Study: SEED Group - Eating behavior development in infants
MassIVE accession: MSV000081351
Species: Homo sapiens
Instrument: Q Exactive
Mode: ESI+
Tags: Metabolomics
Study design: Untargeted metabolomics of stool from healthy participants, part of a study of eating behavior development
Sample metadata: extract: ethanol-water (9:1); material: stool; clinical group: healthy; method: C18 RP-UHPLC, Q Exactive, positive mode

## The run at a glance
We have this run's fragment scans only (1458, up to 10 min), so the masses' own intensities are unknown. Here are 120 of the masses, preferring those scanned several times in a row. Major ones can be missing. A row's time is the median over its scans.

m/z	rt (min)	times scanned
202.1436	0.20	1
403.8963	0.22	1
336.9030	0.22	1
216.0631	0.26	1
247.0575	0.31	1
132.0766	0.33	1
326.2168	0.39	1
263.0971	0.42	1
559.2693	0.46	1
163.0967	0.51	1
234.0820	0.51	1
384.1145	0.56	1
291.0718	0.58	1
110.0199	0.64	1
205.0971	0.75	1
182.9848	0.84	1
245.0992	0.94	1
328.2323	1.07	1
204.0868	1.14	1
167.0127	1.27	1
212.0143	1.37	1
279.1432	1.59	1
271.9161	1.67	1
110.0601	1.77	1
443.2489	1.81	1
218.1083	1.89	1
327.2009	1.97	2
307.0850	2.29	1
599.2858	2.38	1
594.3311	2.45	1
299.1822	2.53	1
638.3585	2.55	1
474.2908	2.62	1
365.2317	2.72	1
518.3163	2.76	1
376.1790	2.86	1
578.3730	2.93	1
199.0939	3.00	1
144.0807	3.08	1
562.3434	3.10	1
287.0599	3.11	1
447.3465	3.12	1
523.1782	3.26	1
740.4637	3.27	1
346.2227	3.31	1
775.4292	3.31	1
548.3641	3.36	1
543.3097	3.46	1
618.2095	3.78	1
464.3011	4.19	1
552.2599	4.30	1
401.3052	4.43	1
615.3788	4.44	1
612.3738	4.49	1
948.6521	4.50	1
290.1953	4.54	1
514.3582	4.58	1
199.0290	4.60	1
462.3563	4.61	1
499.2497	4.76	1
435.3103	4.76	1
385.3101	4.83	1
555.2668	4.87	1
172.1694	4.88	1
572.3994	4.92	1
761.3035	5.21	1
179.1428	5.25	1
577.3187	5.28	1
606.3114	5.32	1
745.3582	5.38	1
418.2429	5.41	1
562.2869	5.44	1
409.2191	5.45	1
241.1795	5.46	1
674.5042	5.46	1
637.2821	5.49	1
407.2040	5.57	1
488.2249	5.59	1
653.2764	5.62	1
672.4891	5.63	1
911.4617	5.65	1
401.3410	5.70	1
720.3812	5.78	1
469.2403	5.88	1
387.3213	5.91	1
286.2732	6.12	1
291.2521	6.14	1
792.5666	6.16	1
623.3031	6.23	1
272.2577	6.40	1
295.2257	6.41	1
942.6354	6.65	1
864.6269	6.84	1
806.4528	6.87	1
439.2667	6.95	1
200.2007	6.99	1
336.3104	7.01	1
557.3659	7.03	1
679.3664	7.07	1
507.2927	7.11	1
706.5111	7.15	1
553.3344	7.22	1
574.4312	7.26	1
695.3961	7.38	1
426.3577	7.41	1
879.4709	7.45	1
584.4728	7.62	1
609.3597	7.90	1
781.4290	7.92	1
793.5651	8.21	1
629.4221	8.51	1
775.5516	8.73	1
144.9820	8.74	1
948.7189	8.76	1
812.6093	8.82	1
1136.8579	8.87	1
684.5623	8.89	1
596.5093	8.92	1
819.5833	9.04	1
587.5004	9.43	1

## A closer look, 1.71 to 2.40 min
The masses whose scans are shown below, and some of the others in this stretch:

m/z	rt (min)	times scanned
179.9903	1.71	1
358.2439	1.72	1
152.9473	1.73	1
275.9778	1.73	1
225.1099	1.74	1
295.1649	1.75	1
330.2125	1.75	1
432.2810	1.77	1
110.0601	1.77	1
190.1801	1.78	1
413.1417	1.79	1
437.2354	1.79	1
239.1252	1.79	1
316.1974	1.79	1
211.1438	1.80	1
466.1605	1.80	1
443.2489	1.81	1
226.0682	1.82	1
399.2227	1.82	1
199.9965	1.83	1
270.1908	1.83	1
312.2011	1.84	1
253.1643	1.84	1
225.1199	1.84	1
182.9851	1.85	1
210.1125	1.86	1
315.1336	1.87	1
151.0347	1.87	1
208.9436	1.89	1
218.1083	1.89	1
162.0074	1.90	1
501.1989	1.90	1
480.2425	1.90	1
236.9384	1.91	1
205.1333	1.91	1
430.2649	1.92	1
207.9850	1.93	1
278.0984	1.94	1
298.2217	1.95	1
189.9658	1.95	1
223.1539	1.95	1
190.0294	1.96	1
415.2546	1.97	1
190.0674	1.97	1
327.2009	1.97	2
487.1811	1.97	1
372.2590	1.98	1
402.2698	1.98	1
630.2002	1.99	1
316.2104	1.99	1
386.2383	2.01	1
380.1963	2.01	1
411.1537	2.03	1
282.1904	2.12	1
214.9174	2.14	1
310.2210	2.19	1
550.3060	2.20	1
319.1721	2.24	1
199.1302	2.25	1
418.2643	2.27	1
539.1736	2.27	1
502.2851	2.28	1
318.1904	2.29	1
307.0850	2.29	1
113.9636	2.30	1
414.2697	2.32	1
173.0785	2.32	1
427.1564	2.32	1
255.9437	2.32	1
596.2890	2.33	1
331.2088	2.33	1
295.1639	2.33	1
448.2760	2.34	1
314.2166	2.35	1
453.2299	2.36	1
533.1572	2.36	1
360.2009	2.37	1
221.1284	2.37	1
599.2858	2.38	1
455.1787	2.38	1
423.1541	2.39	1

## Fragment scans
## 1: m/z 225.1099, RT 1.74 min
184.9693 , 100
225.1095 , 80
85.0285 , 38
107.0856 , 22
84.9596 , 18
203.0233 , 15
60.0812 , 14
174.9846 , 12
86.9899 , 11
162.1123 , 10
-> Ion formula probably C10H18NaO4+. The call may need more than this one scan. Some main peaks are unassigned, so the spectrum may be mixed.

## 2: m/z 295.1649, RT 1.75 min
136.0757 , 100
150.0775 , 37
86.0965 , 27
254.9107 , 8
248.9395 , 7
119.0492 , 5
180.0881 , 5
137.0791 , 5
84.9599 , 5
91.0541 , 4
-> Likely formula C15H22N2O4 ([M+H]+, ion C15H23N2O4+). Confidence 0.97. Likely class: Carboxylic acids and derivatives.
Assigned peaks:
- m/z 86.0965 C5H12N+
- m/z 91.0541 C7H7+
- m/z 119.0492 C8H7O+
- m/z 136.0757 C8H10NO+
Possible structures for C15H22N2O4 [M+H]+ (probability):
- H-Tyr-Ile-OH, CCC(C)C(NC(=O)C(N)Cc1ccc(O)cc1)C(=O)O, p=23%
- H-Tyr-Leu-OH, CC(C)CC(NC(=O)C(N)Cc1ccc(O)cc1)C(=O)O, p=12%
- other, p=65%

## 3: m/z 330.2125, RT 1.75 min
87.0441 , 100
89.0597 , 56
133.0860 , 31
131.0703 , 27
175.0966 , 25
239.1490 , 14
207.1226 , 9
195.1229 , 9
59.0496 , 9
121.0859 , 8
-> Likely formula C13H28O8 ([M+NH4]+, ion C13H32NO8+). Confidence 0.80.
Assigned peaks:
- m/z 59.0496 C3H7O+
- m/z 87.0441 C4H7O2+
- m/z 89.0597 C4H9O2+
- m/z 131.0703 C6H11O3+
- m/z 175.0966 C8H15O4+
- m/z 195.1229 C8H19O5+
- m/z 239.1490 C10H23O6+ (C3H9NO2 lost)
Possible structures for C13H28O8 [M+NH4]+ (probability):
- OCCOCCOCCOCCOCCOCC(O)CO, p=6%
- COC(O)COCCOCCOCCOCCOCCO, p=5%
- other, p=89%

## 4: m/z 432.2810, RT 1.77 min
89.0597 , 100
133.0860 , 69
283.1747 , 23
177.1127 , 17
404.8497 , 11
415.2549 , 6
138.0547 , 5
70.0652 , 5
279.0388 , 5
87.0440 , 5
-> Likely Nonaethylene glycol, OCCOCCOCCOCCOCCOCCOCCOCCOCCO (C18H38O10, [M+NH4]+). Confidence 0.85.
Assigned peaks:
- m/z 87.0440 C4H7O2+
- m/z 89.0597 C4H9O2+ (*CCOCCO)
- m/z 177.1127 C8H17O4+ (*CCOCCOCCOCCO)
- m/z 283.1747 C12H27O7+ (*OCCOCCOCCOCCOCCOCCO)
- m/z 415.2549 C18H39O10+ (NH3 lost)
Possible structures for C18H38O10 [M+NH4]+ (probability):
- Nonaethylene glycol, OCCOCCOCCOCCOCCOCCOCCOCCOCCO, p=85%
- other, p=15%

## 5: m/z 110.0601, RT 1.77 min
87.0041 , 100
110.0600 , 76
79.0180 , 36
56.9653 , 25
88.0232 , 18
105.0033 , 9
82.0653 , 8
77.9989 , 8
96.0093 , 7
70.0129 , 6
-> Composition C6H8NO+; not identified further. May be an in-source fragment. Some main peaks are unassigned, so the spectrum may be mixed.

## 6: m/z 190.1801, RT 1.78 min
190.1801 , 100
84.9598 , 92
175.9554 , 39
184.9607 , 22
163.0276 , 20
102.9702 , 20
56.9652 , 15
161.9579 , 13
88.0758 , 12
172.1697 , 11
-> Likely formula C10H20O2 ([M+NH4]+, ion C10H24NO2+). Some main peaks are unassigned, so the spectrum may be mixed.

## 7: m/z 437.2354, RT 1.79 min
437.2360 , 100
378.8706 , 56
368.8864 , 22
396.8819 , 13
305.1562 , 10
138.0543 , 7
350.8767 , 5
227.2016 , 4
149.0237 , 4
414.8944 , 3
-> Comes out with scan 4, and together they fit one molecule, C18H38O10, as [M+NH4]+ there and [M+Na]+ here. The ion is then C18H38NaO10+.

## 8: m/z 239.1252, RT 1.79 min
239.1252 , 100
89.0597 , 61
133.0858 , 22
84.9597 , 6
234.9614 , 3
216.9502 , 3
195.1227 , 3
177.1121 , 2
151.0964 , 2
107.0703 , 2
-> Ion formula probably C11H20NaO4+. A better scan would help confirm this. Confidence 0.79.
Assigned peaks:
- m/z 89.0597 C4H9O2+
- m/z 239.1252 C11H20NaO4+ (precursor)

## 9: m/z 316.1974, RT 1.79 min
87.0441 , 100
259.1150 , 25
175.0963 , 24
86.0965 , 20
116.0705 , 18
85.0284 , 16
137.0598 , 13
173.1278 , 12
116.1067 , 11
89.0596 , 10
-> Ion formula probably C13H26N5O4+. The call may need more than this one scan. Confidence 0.68.
Assigned peaks:
- m/z 85.0284 C4H5O2+
- m/z 86.0965 C5H12N+
- m/z 87.0441 C4H7O2+
- m/z 89.0596 C4H9O2+
- m/z 116.0705 C5H10NO2+
- m/z 116.1067 C6H14NO+
- m/z 137.0598 C8H9O2+
- m/z 173.1278 C8H17N2O2+
- m/z 175.0963 C8H15O4+

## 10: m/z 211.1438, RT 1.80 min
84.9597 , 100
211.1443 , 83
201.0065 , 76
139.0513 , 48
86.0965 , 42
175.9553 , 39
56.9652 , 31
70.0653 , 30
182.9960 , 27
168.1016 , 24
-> Composition C11H19N2O2+; not identified further.

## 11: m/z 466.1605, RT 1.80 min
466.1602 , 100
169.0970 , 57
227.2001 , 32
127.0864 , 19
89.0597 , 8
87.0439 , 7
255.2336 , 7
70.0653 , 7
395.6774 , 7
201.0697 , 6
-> Small ions: 127.0864 C6H11N2O+, 89.0597 C4H9O2+, 87.0439 C4H7O2+, 70.0653 C4H8N+. Formula: undetermined. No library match.

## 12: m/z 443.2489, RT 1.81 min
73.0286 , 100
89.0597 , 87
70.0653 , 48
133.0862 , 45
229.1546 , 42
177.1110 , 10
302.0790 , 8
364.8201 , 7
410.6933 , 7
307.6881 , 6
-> Likely formula C20H34N4O7 ([M+H]+, ion C20H35N4O7+). A better scan would help confirm this. Confidence 0.92.
Assigned peaks:
- m/z 70.0653 C4H8N+
- m/z 73.0286 C3H5O2+
- m/z 89.0597 C4H9O2+
- m/z 229.1546 C11H21N2O3+

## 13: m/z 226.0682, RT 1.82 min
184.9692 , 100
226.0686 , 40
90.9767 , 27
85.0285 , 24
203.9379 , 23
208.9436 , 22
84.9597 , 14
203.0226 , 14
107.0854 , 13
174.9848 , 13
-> Composition C8H13NNaO5+; not identified further. This ion alone may not settle the call. Some main peaks are unassigned, so the spectrum may be mixed.

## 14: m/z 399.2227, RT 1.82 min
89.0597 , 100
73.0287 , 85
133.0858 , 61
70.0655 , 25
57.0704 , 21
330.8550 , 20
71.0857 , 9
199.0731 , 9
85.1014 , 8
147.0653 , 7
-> Small ions: 147.0653 C6H11O4+, 89.0597 C4H9O2+, 85.1014 C6H13+, 73.0287 C3H5O2+, 71.0857 C5H11+, 70.0655 C4H8N+, 57.0704 C4H9+. Often a marker: 89.0597 (polyethylene glycol unit), 70.0655 (proline immonium); isomers are possible. Formula: undetermined. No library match.

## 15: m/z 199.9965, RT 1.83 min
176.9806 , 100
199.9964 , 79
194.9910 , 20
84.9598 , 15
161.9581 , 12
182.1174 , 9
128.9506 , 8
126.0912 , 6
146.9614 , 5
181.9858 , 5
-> Reads as inorganic or metal-containing ion. Confidence 0.80.

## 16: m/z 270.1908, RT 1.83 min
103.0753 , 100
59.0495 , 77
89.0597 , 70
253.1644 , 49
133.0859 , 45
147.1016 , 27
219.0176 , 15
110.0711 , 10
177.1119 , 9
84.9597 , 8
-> [M+NH4]+ of C11H24O6: 2,5,8,11,14-Pentaoxahexadecan-16-ol, COCCOCCOCCOCCOCCO. Confidence 0.91. Likely class: Organooxygen compounds.
Assigned peaks:
- m/z 59.0495 C3H7O+
- m/z 89.0597 C4H9O2+
- m/z 103.0753 C5H11O2+ (*CCOCCOC)
- m/z 147.1016 C7H15O3+ (*CCOCCOCCOC)
- m/z 177.1119 C8H17O4+
- m/z 253.1644 C11H25O6+ (NH3 lost)
Possible structures for C11H24O6 [M+NH4]+ (probability):
- 2,5,8,11,14-Pentaoxahexadecan-16-ol, COCCOCCOCCOCCOCCO, p=91%
- other, p=9%

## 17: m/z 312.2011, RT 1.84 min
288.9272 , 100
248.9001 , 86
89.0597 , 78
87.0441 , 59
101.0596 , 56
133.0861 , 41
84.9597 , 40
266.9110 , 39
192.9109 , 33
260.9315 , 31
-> Ion formula probably C13H30NO7+. Some main peaks are unassigned, so the spectrum may be mixed.

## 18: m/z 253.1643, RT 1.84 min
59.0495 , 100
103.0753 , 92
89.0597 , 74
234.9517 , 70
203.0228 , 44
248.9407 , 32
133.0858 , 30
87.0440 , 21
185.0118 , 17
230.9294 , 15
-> Elutes with scan 16, and together they fit one molecule, C11H24O6, as [M+NH4]+ there and [M+H]+ here. [M+H]+ of C11H24O6; best candidate, uncertain: 2,5,8,11,14-Pentaoxahexadecan-16-ol, COCCOCCOCCOCCOCCO. Confidence 0.56.
Assigned peaks:
- m/z 59.0495 C3H7O+
- m/z 87.0440 C4H7O2+
- m/z 89.0597 C4H9O2+
- m/z 103.0753 C5H11O2+
Possible structures for C11H24O6 [M+H]+ (probability):
- 2,5,8,11,14-Pentaoxahexadecan-16-ol, COCCOCCOCCOCCOCCO, p=56%
- other, p=44%

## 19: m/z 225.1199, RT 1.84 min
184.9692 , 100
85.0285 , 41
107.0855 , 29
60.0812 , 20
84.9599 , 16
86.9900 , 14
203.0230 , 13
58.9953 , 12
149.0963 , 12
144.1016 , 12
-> Ion formula probably C9H18N2NaO3+. This ion alone may not settle the call.

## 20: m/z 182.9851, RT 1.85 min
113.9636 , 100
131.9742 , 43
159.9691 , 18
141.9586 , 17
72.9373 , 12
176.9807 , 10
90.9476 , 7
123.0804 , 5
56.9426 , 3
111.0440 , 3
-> Reads as inorganic or metal-containing ion. Confidence 0.80.

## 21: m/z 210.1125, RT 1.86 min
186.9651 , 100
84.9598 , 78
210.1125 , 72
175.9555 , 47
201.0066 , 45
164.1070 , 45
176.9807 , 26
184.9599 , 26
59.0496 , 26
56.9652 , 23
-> Composition C11H16NO3+; not identified further. A better scan would help confirm this. Some main peaks are unassigned, so the spectrum may be mixed.

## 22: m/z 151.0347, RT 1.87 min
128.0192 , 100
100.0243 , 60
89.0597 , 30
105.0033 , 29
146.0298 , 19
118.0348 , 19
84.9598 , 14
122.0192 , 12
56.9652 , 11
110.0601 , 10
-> Probably not a sample metabolite as such: magnesium adduct ion, MgC5H7N2O2+. Confidence 0.79.

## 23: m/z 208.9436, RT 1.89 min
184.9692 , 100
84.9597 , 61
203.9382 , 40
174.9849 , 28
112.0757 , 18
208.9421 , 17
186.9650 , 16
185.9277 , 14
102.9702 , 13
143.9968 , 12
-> Reads as metal adduct ion. Confidence 0.52.

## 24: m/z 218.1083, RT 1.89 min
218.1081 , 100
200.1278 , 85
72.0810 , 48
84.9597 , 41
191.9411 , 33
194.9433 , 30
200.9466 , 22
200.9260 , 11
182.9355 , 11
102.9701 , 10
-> Formula: undetermined. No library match.

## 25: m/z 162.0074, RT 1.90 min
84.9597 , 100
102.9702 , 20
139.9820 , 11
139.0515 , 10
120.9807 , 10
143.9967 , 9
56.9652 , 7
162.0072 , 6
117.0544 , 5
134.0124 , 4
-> Reads as metal adduct ion. Confidence 0.64.

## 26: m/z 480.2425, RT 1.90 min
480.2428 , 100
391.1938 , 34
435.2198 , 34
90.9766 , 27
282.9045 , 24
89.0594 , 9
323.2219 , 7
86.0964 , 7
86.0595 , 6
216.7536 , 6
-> Ion formula probably C20H35N5NaO7+. This ion alone may not settle the call. Confidence 0.76.
Assigned peaks:
- m/z 86.0595 C4H8NO+
- m/z 86.0964 C5H12N+
- m/z 89.0594 C4H9O2+
- m/z 391.1938 C17H28N4NaO5+ (C3H7NO2 lost)
- m/z 435.2198 C19H32N4NaO6+ (CH3NO lost)
- m/z 480.2428 C20H35N5NaO7+ (precursor)

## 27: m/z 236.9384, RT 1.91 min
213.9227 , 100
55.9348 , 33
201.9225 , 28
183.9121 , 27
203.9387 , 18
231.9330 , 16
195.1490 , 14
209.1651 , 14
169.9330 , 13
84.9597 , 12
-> Reads as inorganic or metal-containing ion. Confidence 0.80.

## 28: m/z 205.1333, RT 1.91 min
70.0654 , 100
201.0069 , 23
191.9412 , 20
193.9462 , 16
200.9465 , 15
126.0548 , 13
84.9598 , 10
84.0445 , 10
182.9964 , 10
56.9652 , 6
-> Likely formula C12H16N2O ([M+H]+, ion C12H17N2O+). Confidence 0.80.
Assigned peaks:
- m/z 70.0654 C4H8N+
- m/z 84.0445 C4H6NO+

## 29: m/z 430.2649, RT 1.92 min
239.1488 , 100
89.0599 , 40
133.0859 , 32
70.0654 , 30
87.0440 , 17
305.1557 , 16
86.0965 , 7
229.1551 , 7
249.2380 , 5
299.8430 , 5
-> Ion formula probably C18H40NO10+. This ion alone may not settle the call. Confidence 0.51.
Assigned peaks:
- m/z 70.0654 C4H8N+
- m/z 86.0965 C5H12N+
- m/z 87.0440 C4H7O2+
- m/z 89.0599 C4H9O2+
- m/z 239.1488 C10H23O6+

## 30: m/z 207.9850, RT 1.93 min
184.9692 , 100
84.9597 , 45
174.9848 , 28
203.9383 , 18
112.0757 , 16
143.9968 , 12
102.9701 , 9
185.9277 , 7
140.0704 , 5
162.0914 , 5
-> Probably not a sample metabolite as such: calcium adduct ion, CaC6H6N3OS+. Confidence 0.63.

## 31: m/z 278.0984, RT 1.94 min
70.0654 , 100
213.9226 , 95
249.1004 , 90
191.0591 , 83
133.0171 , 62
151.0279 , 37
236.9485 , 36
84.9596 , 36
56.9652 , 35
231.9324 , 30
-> Small ions: 70.0654 C4H8N+. Often a marker: 70.0654 (proline immonium); isomers are possible. Formula: undetermined. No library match.

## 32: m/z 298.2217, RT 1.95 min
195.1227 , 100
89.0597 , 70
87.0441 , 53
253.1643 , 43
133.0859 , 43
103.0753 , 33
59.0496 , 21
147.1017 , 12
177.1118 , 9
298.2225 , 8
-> Ion formula probably C13H32NO6+. Confidence 0.61.
Assigned peaks:
- m/z 59.0496 C3H7O+
- m/z 87.0441 C4H7O2+
- m/z 89.0597 C4H9O2+
- m/z 103.0753 C5H11O2+
- m/z 147.1017 C7H15O3+
- m/z 195.1227 C8H19O5+
- m/z 253.1643 C11H25O6+ (C2H7N lost)
- m/z 298.2225 C13H32NO6+ (precursor)

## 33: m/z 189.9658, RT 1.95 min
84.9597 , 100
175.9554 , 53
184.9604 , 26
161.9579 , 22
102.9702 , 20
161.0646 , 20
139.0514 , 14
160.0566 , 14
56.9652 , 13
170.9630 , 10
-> Reads as inorganic or metal-containing ion. Confidence 0.80.

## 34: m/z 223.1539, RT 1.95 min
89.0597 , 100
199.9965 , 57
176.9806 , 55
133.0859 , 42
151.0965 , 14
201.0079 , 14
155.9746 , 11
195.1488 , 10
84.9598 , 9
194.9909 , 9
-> Ion formula probably C10H23O5+. Confidence 0.56.
Assigned peaks:
- m/z 89.0597 C4H9O2+
- m/z 151.0965 C6H15O4+ (C4H8O lost)

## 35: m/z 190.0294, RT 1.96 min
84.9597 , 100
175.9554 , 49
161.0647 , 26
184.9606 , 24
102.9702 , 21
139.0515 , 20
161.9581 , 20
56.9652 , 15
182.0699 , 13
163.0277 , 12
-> Formula: undetermined. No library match.

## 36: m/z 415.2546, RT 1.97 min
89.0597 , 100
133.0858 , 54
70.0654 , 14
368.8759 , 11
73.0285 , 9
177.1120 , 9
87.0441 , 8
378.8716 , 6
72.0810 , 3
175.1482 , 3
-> Small ions: 89.0597 C4H9O2+, 87.0441 C4H7O2+, 73.0285 C3H5O2+, 70.0654 C4H8N+. Often a marker: 89.0597 (polyethylene glycol unit); isomers are possible. Formula candidates: C19H35N4O6+, score 0.14. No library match.

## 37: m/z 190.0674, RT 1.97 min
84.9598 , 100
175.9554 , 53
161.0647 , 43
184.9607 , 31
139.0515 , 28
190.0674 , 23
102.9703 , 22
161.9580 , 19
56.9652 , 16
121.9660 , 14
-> Formula: undetermined. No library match.

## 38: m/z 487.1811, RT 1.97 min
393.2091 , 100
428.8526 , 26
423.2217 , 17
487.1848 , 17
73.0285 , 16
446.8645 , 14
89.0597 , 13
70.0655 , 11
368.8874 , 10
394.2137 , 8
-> Small ions: 89.0597 C4H9O2+, 73.0285 C3H5O2+, 70.0655 C4H8N+. Formula: undetermined. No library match.

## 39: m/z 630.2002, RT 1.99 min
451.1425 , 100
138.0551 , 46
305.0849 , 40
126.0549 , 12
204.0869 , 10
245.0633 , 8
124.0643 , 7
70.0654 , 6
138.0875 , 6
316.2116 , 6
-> Small ions: 138.0551 C7H8NO2+, 126.0549 C6H8NO2+, 70.0654 C4H8N+. Formula: undetermined. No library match.

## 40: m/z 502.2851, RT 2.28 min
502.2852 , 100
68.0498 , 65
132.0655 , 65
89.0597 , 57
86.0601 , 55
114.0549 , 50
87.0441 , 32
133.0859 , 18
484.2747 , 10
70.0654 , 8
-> Likely formula C21H43NO12 ([M+H]+, ion C21H44NO12+). Confidence 0.70.
Assigned peaks:
- m/z 68.0498 C4H6N+
- m/z 70.0654 C4H8N+
- m/z 86.0601 C4H8NO+
- m/z 87.0441 C4H7O2+
- m/z 89.0597 C4H9O2+
- m/z 114.0549 C5H8NO2+
- m/z 132.0655 C5H10NO3+
- m/z 484.2747 C21H42NO11+ (H2O lost)
- m/z 502.2852 C21H44NO12+ (precursor)

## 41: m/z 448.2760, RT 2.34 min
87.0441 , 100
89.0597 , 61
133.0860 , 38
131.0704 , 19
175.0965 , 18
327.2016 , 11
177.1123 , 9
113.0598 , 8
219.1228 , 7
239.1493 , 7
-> Ion formula probably C18H42NO11+. Confidence 0.58.
Assigned peaks:
- m/z 87.0441 C4H7O2+
- m/z 89.0597 C4H9O2+
- m/z 113.0598 C6H9O2+
- m/z 131.0704 C6H11O3+
- m/z 175.0965 C8H15O4+
- m/z 177.1123 C8H17O4+
- m/z 219.1228 C10H19O5+
- m/z 239.1493 C10H23O6+
- m/z 327.2016 C14H31O8+

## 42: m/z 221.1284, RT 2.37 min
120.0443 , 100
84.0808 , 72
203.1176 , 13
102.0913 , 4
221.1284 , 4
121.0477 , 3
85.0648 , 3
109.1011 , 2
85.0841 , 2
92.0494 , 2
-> Likely formula C12H16N2O2 ([M+H]+, ion C12H17N2O2+). Confidence 0.91.
Assigned peaks:
- m/z 84.0808 C5H10N+
- m/z 102.0913 C5H12NO+
- m/z 120.0443 C7H6NO+
- m/z 203.1176 C12H15N2O+ (H2O lost)
- m/z 221.1284 C12H17N2O2+ (precursor)
Possible structures for C12H16N2O2 [M+H]+ (probability):
- Nc1ccccc1C(=O)OCC1CCCN1 (in silico), p=19%
- other, p=81%

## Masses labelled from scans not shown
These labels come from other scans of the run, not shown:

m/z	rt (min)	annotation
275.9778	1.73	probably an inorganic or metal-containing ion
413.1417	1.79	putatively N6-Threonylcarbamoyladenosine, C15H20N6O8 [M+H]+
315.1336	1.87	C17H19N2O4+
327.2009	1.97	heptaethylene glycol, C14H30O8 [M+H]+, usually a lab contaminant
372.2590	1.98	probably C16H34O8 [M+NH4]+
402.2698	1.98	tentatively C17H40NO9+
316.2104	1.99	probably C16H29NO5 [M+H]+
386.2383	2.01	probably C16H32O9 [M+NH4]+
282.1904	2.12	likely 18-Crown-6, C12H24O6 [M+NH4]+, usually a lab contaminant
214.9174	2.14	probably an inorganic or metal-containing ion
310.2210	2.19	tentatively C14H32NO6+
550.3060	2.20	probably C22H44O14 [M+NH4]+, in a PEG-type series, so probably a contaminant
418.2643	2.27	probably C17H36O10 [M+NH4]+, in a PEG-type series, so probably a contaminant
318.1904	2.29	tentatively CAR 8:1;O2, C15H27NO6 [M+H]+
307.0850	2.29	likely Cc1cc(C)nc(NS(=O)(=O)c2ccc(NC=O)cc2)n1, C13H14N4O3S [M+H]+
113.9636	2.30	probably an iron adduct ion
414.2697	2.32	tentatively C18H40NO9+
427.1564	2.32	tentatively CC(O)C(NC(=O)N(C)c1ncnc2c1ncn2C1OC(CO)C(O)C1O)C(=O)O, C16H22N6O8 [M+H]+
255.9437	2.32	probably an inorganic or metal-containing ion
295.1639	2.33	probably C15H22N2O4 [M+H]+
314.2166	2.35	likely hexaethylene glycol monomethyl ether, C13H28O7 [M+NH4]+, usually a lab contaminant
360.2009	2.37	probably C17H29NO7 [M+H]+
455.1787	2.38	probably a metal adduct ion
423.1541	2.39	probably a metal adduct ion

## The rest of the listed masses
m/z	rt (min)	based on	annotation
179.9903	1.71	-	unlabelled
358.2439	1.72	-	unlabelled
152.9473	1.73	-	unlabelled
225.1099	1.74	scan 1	tentatively C10H18NaO4+ (the spectrum may be mixed)
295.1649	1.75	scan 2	probably C15H22N2O4 [M+H]+
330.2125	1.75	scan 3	probably C13H28O8 [M+NH4]+
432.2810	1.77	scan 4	likely Nonaethylene glycol, C18H38O10 [M+NH4]+, usually a lab contaminant
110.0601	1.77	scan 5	probably C6H8NO+ (the spectrum may be mixed)
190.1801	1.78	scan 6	probably C10H20O2 [M+NH4]+ (the spectrum may be mixed)
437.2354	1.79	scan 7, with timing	probably [M+Na]+ of the molecule that gives 432.2810 (likely Nonaethylene glycol), usually a lab contaminant
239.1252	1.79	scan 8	tentatively C11H20NaO4+
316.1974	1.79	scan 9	tentatively C13H26N5O4+
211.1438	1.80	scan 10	probably C11H19N2O2+
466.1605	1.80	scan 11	unlabelled
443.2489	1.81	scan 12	probably C20H34N4O7 [M+H]+
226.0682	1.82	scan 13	probably C8H13NNaO5+ (the spectrum may be mixed)
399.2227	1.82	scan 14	unlabelled
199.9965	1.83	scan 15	probably an inorganic or metal-containing ion
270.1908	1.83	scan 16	2,5,8,11,14-Pentaoxahexadecan-16-ol, C11H24O6 [M+NH4]+, usually a lab contaminant
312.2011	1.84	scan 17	tentatively C13H30NO7+ (the spectrum may be mixed)
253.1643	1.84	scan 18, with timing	probably [M+H]+ of the molecule that gives 270.1908 (2,5,8,11,14-Pentaoxahexadecan-16-ol), usually a lab contaminant
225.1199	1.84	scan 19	tentatively C9H18N2NaO3+
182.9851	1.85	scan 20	probably an inorganic or metal-containing ion
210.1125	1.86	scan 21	probably C11H16NO3+ (the spectrum may be mixed)
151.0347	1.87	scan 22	probably a magnesium adduct ion
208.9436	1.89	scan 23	probably a metal adduct ion
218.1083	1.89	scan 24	unlabelled
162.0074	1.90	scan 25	probably a metal adduct ion
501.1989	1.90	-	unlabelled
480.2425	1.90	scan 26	tentatively C20H35N5NaO7+
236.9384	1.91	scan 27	probably an inorganic or metal-containing ion
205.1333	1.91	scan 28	probably C12H16N2O [M+H]+
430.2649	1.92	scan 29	tentatively C18H40NO10+
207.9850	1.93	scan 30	probably a calcium adduct ion
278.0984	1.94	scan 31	unlabelled
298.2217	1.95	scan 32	tentatively C13H32NO6+
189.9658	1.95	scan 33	probably an inorganic or metal-containing ion
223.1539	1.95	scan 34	tentatively C10H23O5+
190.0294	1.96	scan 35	unlabelled
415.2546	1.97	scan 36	unlabelled
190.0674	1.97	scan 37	unlabelled
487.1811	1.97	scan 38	unlabelled
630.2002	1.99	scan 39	unlabelled
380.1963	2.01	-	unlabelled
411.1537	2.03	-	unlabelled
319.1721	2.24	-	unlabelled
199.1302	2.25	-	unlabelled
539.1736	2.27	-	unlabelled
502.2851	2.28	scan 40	probably C21H43NO12 [M+H]+
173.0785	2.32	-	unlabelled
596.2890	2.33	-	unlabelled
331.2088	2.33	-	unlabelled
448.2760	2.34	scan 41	tentatively C18H42NO11+, in a PEG-type series, so probably a contaminant
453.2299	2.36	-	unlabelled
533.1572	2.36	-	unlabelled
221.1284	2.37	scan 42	probably C12H16N2O2 [M+H]+
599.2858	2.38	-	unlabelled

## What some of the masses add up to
- At 1.77 min, 2 masses probably come from one molecule, likely Nonaethylene glycol (C18H38O10), usually a lab contaminant: 432.2810 [M+NH4]+ and 437.2354 [M+Na]+.
- At 1.83 min, 2 masses probably come from one molecule, 2,5,8,11,14-Pentaoxahexadecan-16-ol (C11H24O6), usually a lab contaminant: 270.1908 [M+NH4]+ and 253.1643 [M+H]+.